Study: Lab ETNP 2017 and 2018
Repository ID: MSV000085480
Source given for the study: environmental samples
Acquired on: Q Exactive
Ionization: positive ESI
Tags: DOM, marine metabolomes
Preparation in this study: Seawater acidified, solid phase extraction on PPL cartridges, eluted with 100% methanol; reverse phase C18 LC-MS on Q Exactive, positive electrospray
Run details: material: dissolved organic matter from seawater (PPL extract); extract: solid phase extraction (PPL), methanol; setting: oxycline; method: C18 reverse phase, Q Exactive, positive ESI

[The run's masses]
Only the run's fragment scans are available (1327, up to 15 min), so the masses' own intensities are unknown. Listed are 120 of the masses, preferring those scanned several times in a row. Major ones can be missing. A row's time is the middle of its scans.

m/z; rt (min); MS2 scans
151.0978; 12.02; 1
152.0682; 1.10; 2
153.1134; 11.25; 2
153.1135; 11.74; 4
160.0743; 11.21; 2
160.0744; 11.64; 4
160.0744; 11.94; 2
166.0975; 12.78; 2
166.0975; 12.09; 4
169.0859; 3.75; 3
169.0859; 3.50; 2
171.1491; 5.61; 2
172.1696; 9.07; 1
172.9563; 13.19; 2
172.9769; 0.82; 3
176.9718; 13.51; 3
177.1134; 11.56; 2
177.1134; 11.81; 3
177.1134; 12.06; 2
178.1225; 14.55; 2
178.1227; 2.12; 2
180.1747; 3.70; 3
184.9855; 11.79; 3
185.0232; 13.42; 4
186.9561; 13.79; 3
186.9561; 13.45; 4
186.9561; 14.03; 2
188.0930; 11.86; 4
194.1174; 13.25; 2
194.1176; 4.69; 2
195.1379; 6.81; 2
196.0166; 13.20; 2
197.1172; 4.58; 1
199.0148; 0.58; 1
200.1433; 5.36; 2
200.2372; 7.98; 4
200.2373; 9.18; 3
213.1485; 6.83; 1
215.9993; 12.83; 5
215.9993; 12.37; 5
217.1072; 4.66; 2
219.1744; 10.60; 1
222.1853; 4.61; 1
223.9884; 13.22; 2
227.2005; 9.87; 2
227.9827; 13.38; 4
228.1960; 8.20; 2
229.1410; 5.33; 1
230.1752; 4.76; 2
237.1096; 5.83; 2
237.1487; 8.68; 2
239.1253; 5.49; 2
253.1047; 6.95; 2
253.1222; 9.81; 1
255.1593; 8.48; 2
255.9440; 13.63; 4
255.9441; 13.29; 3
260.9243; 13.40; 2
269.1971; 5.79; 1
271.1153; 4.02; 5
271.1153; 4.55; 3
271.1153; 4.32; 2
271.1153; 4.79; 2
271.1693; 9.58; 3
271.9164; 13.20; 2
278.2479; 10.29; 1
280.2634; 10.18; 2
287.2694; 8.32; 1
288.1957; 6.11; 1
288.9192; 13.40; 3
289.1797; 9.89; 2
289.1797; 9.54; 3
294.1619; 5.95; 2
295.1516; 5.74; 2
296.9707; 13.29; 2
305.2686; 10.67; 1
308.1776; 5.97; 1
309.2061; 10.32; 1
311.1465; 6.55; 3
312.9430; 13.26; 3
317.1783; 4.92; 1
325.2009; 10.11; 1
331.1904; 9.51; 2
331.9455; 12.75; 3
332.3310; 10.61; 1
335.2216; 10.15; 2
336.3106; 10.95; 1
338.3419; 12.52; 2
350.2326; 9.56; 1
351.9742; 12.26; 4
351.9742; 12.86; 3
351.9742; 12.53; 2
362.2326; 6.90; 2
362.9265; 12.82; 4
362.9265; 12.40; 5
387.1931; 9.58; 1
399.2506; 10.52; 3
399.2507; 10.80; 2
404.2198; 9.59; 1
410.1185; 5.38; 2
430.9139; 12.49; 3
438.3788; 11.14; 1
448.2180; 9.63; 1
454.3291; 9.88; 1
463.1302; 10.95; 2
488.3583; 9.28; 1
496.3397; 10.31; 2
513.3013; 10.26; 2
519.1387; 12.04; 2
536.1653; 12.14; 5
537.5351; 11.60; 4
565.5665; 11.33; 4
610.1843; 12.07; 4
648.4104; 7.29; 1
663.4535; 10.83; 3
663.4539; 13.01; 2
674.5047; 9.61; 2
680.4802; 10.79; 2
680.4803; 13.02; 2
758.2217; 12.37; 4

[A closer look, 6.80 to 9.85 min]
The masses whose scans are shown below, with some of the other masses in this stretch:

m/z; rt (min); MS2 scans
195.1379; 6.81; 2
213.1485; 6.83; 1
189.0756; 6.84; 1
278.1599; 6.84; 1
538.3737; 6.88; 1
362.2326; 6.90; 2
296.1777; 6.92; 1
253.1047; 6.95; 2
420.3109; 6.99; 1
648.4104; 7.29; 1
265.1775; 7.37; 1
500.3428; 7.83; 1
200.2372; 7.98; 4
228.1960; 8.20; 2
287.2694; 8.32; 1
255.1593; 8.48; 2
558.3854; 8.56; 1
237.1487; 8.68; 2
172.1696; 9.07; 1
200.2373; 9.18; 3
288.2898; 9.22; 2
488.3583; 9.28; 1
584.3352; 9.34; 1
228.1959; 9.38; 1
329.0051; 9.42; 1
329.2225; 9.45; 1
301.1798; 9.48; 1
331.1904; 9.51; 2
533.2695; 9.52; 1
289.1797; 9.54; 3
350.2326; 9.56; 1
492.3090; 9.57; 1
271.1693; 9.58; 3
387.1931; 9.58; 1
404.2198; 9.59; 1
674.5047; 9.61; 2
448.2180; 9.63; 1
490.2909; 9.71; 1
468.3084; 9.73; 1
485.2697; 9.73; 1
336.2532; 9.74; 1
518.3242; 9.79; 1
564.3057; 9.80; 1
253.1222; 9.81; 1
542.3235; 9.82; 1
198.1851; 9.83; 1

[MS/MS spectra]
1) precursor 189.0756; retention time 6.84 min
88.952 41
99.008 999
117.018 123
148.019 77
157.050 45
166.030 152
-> Likely formula C8H12O5 ([M+H]+, ion C8H13O5+). Confidence 0.85.
Peaks:
- 157.050 C7H9O4+ loss of CH4O
- 117.018 C4H5O4+ loss of C4H8O
- 99.008 C4H3O3+ loss of C4H10O2

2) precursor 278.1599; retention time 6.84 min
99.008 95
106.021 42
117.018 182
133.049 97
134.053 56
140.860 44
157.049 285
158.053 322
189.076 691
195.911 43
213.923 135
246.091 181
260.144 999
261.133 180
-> Precursor loses NH3 to 261.133. Low-mass fragments fit 117.018 C4H5O4+. No formula scored well. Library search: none.

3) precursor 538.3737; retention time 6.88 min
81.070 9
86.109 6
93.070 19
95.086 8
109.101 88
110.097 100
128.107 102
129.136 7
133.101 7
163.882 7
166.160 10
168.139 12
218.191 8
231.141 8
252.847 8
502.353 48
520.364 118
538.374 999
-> Likely formula C30H51NO7 ([M+H]+, ion C30H52NO7+). Confidence 0.71.
Peaks:
- 538.374 precursor
- 520.364 C30H50NO6+ loss of H2O
- 502.353 C30H48NO5+ loss of 2 H2O
- 218.191 C15H24N+
- 168.139 C10H18NO+
- 166.160 C11H20N+
- 133.101 C10H13+
- 128.107 C7H14NO+
- 110.097 C7H12N+
- 109.101 C8H13+
- 95.086 C7H11+
- 93.070 C7H9+
- 81.070 C6H9+

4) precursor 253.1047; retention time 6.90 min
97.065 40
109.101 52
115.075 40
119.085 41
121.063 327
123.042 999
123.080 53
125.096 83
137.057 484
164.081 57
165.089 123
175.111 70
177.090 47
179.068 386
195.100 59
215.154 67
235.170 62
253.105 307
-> Likely formula C11H18O5 ([M+Na]+, ion C11H18NaO5+). Confidence 0.83.
Peaks:
- 253.105 precursor
- 179.068 C8H12NaO3+ loss of C3H6O2
- 177.090 C11H13O2+
- 165.089 C8H14NaO2+ loss of C3H4O3
- 137.057 C6H10NaO2+
- 125.096 C8H13O+
- 123.080 C8H11O+
- 123.042 C5H8NaO2+
- 121.063 C6H10NaO+
- 119.085 C9H11+
- 115.075 C6H11O2+
- 109.101 C8H13+
- 97.065 C6H9O+

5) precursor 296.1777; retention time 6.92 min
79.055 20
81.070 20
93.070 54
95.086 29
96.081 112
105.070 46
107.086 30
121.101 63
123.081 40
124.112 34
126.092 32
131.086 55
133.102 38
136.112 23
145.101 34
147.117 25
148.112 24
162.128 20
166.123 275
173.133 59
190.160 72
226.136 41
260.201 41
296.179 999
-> Precursor loses HCl to 260.201. Low-mass fragments fit 173.133 C13H17+, 166.123 C10H16NO+, 162.128 C11H16N+, 148.112 C10H14N+, 147.117 C11H15+, 145.101 C11H13+, 136.112 C9H14N+, 133.102 C10H13+, 126.092 C7H12NO+, 124.112 C8H14N+, 123.081 C8H11O+, 121.101 C9H13+, 107.086 C8H11+, 105.070 C8H9+, 96.081 C6H10N+, 95.086 C7H11+, 93.070 C7H9+, 81.070 C6H9+, 79.055 C6H7+. Ranked ion formulas (unconfirmed): C17H27ClNO+ 0.33. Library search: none.

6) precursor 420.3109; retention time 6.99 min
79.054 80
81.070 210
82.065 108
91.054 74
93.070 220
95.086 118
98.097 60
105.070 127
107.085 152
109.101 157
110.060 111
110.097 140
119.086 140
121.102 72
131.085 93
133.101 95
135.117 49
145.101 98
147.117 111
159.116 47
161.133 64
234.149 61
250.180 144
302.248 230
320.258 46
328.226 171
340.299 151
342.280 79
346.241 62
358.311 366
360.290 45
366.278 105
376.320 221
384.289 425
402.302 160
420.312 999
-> Composition C25H42NO4+; not identified further. Confidence 1.00.
Peaks:
- 420.312 precursor
- 384.289 C25H38NO2+ loss of 2 H2O
- 376.320 C24H42NO2+ loss of CO2
- 366.278 C25H36NO+ loss of 3 H2O
- 360.290 C23H38NO2+ loss of C2H4O2
- 358.311 C24H40NO+ loss of CH2O3
- 342.280 C23H36NO+ loss of C2H6O3
- 340.299 C24H38N+ loss of CH4O4
- 320.258 C20H34NO2+
- 302.248 C20H32NO+
- 250.180 C15H24NO2+
- 234.149 C14H20NO2+
- 161.133 C12H17+
- 159.116 C12H15+
- 147.117 C11H15+
- 145.101 C11H13+
- 135.117 C10H15+
- 133.101 C10H13+
- 131.085 C10H11+
- 121.102 C9H13+
- 119.086 C9H11+
- 110.097 C7H12N+
- 110.060 C6H8NO+
- 109.101 C8H13+
- 107.085 C8H11+
- 105.070 C8H9+
- 98.097 C6H12N+
- 95.086 C7H11+
- 93.070 C7H9+
- 91.054 C7H7+
- 82.065 C5H8N+
- 81.070 C6H9+
- 79.054 C6H7+

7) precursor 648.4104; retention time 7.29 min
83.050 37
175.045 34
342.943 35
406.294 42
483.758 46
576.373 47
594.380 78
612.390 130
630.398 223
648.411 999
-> Best ion formula, uncertain: C36H58NO9+. Confidence 0.77.
Ranked candidates for C36H57NO9 [M+H]+:
- COC1C(O)CCC(CC(C)C2CCCC=CCC(C)=CCC3OC(O)(C(=O)C(=O)N4CCCCC4C(=O)O2)C(C)CC3C)C1O: 0.13
- other: 0.87
Peaks:
- 648.411 precursor
- 630.398 C36H56NO8+ loss of H2O
- 612.390 C36H54NO7+ loss of 2 H2O
- 594.380 C36H52NO6+ loss of 3 H2O
- 406.294 C24H40NO4+
- 83.050 C5H7O+

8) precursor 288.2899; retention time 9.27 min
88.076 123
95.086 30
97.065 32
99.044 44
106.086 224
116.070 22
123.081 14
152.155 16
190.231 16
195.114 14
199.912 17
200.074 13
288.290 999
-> Composition C17H38NO2+; not identified further. Confidence 1.00.
Peaks:
- 288.290 precursor
- 97.065 C6H9O+
- 95.086 C7H11+

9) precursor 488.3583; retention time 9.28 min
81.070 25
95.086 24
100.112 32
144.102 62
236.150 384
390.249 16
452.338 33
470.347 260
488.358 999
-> Best ion formula, uncertain: C26H50NO7+.
Peaks:
- 488.358 precursor
- 470.347 C26H48NO6+ loss of H2O
- 452.338 C26H46NO5+ loss of 2 H2O
- 390.249 C19H36NO7+ loss of C7H14
- 236.150 C10H22NO5+
- 144.102 C7H14NO2+
- 100.112 C6H14N+
- 95.086 C7H11+
- 81.070 C6H9+

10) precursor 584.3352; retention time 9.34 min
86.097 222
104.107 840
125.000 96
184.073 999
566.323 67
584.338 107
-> Tentatively the lipid LPC 22:6;O (C30H50NO8P, [M+H]+). Confidence 0.58.
Peaks:
- 584.338 precursor
- 566.323 C30H49NO7P+ loss of H2O
- 184.073 C5H15NO4P+
- 125.000 C2H6O4P+
- 104.107 C5H14NO+
- 86.097 C5H12N+

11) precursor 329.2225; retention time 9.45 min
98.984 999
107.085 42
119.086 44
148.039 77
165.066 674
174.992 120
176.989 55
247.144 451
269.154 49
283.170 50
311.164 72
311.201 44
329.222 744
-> Likely formula C20H28N2O2 ([M+H]+, ion C20H29N2O2+). Confidence 0.98.
Ranked candidates for C20H28N2O2 [M+H]+:
- 4-N,4-N-dicyclohexylbenzene-1,4-dicarboxamide, NC(=O)c1ccc(C(=O)N(C2CCCCC2)C2CCCCC2)cc1: 0.20
- 3-N,3-N-dicyclohexylbenzene-1,3-dicarboxamide, NC(=O)c1cccc(C(=O)N(C2CCCCC2)C2CCCCC2)c1: 0.06
- 1-N,4-N-dicyclohexylbenzene-1,4-dicarboxamide, O=C(NC1CCCCC1)c1ccc(C(=O)NC2CCCCC2)cc1: 0.03
- other: 0.71
Peaks:
- 329.222 precursor
- 283.170 C19H23O2+ loss of CH6N2
- 269.154 C18H21O2+ loss of C2H8N2
- 247.144 C14H19N2O2+ loss of C6H10
- 165.066 C8H9N2O2+
- 148.039 C8H6NO2+
- 119.086 C9H11+
- 107.085 C8H11+

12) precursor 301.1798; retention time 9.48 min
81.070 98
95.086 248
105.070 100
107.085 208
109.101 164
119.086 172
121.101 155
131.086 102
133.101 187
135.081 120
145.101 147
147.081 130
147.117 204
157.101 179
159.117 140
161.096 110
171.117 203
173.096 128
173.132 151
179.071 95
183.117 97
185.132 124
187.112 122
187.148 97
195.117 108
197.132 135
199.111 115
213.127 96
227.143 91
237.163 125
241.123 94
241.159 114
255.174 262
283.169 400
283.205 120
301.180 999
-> Level 3: related to the [M+H-H2O]+ ion of 7-hydroxy-1,4a-dimethyl-9-oxo-7-propan-2-yl-2,3,4,4b,5,6,10,10a-octahydrophenanthrene-1-carboxylic acid, CC(C)C1(O)C=C2C(=O)CC3C(C)(C(=O)O)CCCC3(C)C2CC1, with -CH4 (-16.0313 Da). 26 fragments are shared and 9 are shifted. That gives C19H25O3+. The formula is firmer than the structure.
Peaks:
- 301.180 precursor
- 283.169 C19H23O2+ loss of H2O
- 255.174 C18H23O+ loss of CH2O2
- 237.163 C18H21+ loss of CH2O2 + H2O
- 213.127 C15H17O+ loss of C4H8O2
- 199.111 C14H15O+
- 197.132 C15H17+
- 195.117 C15H15+
- 187.148 C14H19+
- 187.112 C13H15O+
- 185.132 C14H17+
- 183.117 C14H15+
- 173.132 C13H17+
- 173.096 C12H13O+
- 171.117 C13H15+
- 161.096 C11H13O+
- 159.117 C12H15+
- 157.101 C12H13+
- 147.117 C11H15+
- 147.081 C10H11O+
- 145.101 C11H13+
- 133.101 C10H13+
- 131.086 C10H11+
- 121.101 C9H13+
- 119.086 C9H11+
- 109.101 C8H13+
- 107.085 C8H11+
- 105.070 C8H9+
- 95.086 C7H11+
- 81.070 C6H9+

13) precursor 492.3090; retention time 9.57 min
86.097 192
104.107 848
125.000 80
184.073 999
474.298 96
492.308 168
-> LPC 16:2, C24H46NO7P, [M+H]+; lysophosphatidylcholine by its class-specific fragments.
Peaks:
- 492.308 precursor
- 474.298 C24H45NO6P+ loss of H2O
- 184.073 C5H15NO4P+
- 125.000 C2H6O4P+
- 104.107 C5H14NO+
- 86.097 C5H12N+

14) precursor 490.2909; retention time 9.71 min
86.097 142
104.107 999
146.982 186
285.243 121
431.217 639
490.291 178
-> LPC 14:0, C22H46NO7P, [M+Na]+ (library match).
Peaks:
- 490.291 precursor
- 431.217 C19H37NaO7P+ loss of C3H9N
- 285.243 C17H33O3+
- 146.982 C2H5NaO4P+
- 104.107 C5H14NO+
- 86.097 C5H12N+

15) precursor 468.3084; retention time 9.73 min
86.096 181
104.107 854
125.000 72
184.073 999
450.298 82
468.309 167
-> Elutes with scan 14, and the two masses fit one molecule, C22H46NO7P, as [M+Na]+ there and [M+H]+ here. LPC 14:0, C22H46NO7P, [M+H]+; lysophosphatidylcholine by its class-specific fragments.
Peaks:
- 468.309 precursor
- 450.298 C22H45NO6P+ loss of H2O
- 184.073 C5H15NO4P+
- 125.000 C2H6O4P+
- 104.107 C5H14NO+
- 86.096 C5H12N+

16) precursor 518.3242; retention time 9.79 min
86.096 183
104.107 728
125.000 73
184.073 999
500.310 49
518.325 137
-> Lipid: LPC 18:3 (C26H48NO7P, [M+H]+).
Peaks:
- 518.325 precursor
- 184.073 C5H15NO4P+
- 125.000 C2H6O4P+
- 104.107 C5H14NO+
- 86.096 C5H12N+

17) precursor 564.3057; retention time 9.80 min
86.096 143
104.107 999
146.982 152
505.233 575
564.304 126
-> Likely the lipid LPC 20:5 (C28H48NO7P, [M+Na]+). Confidence 0.72.
Peaks:
- 564.304 precursor
- 505.233 C25H39NaO7P+ loss of C3H9N
- 146.982 C2H5NaO4P+
- 104.107 C5H14NO+
- 86.096 C5H12N+

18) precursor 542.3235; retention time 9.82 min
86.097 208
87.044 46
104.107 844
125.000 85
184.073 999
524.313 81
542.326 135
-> Appears at about the same time as scan 17, and the two masses fit one molecule, C28H48NO7P, as [M+Na]+ there and [M+H]+ here. Level 3: LPC 20:5 | C28H48NO7P | [M+H]+. The chain is known only by its carbons and double bonds.
Peaks:
- 542.326 precursor
- 524.313 C28H47NO6P+ loss of H2O
- 184.073 C5H15NO4P+
- 125.000 C2H6O4P+
- 104.107 C5H14NO+
- 87.044 C4H7O2+
- 86.097 C5H12N+

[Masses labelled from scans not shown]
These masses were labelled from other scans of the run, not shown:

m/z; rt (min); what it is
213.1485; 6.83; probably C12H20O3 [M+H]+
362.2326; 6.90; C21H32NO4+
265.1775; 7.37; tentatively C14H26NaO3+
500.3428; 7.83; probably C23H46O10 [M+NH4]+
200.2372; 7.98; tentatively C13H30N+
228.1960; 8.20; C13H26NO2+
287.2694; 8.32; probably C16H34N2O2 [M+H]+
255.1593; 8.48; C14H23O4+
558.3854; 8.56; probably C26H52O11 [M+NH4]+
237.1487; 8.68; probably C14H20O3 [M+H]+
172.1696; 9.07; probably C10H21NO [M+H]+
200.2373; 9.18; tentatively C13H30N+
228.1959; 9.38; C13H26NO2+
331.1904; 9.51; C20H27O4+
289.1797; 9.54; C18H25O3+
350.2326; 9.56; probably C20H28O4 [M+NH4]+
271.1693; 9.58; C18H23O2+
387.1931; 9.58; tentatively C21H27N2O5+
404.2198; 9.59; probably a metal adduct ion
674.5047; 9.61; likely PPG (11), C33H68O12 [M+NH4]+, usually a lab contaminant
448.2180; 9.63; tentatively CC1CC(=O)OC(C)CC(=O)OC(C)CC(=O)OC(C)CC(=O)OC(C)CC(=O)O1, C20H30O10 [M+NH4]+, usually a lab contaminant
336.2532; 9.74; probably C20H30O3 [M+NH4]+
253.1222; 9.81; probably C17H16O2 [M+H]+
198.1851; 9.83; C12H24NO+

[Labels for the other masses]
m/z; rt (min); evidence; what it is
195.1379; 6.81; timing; probably [M+H-H2O]+ of the molecule that gives 213.1485 (C12H20O3)
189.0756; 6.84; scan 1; probably C8H12O5 [M+H]+
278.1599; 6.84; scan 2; unknown
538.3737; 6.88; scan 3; probably C30H51NO7 [M+H]+
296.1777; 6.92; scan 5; unknown
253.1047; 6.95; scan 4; probably C11H18O5 [M+Na]+
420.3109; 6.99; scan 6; C25H42NO4+
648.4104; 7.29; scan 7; tentatively C36H58NO9+
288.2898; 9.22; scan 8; C17H38NO2+
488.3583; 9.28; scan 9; tentatively C26H50NO7+
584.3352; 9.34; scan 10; tentatively LPC 22:6;O, C30H50NO8P [M+H]+
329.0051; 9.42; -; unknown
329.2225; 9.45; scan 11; probably C20H28N2O2 [M+H]+
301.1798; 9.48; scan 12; C19H25O3+
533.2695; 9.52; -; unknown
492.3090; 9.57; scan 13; LPC 16:2, C24H46NO7P [M+H]+
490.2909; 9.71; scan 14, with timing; probably [M+Na]+ of the molecule that gives 468.3084 (LPC 14:0)
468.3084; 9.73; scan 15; LPC 14:0, C22H46NO7P [M+H]+
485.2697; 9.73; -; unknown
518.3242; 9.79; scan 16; LPC 18:3, C26H48NO7P [M+H]+
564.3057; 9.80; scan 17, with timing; probably [M+Na]+ of the molecule that gives 542.3235 (LPC 20:5)
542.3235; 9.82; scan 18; LPC 20:5, C28H48NO7P [M+H]+

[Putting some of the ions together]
- At 6.83 min, 2 masses probably come from one molecule, C12H20O3: 213.1485 [M+H]+ and 195.1379 [M+H-H2O]+.
- At 9.73 min, 2 masses probably come from one molecule, LPC 14:0 (C22H46NO7P): 468.3084 [M+H]+ and 490.2909 [M+Na]+.
- At 9.82 min, 2 masses probably come from one molecule, LPC 20:5 (C28H48NO7P): 542.3235 [M+H]+ and 564.3057 [M+Na]+.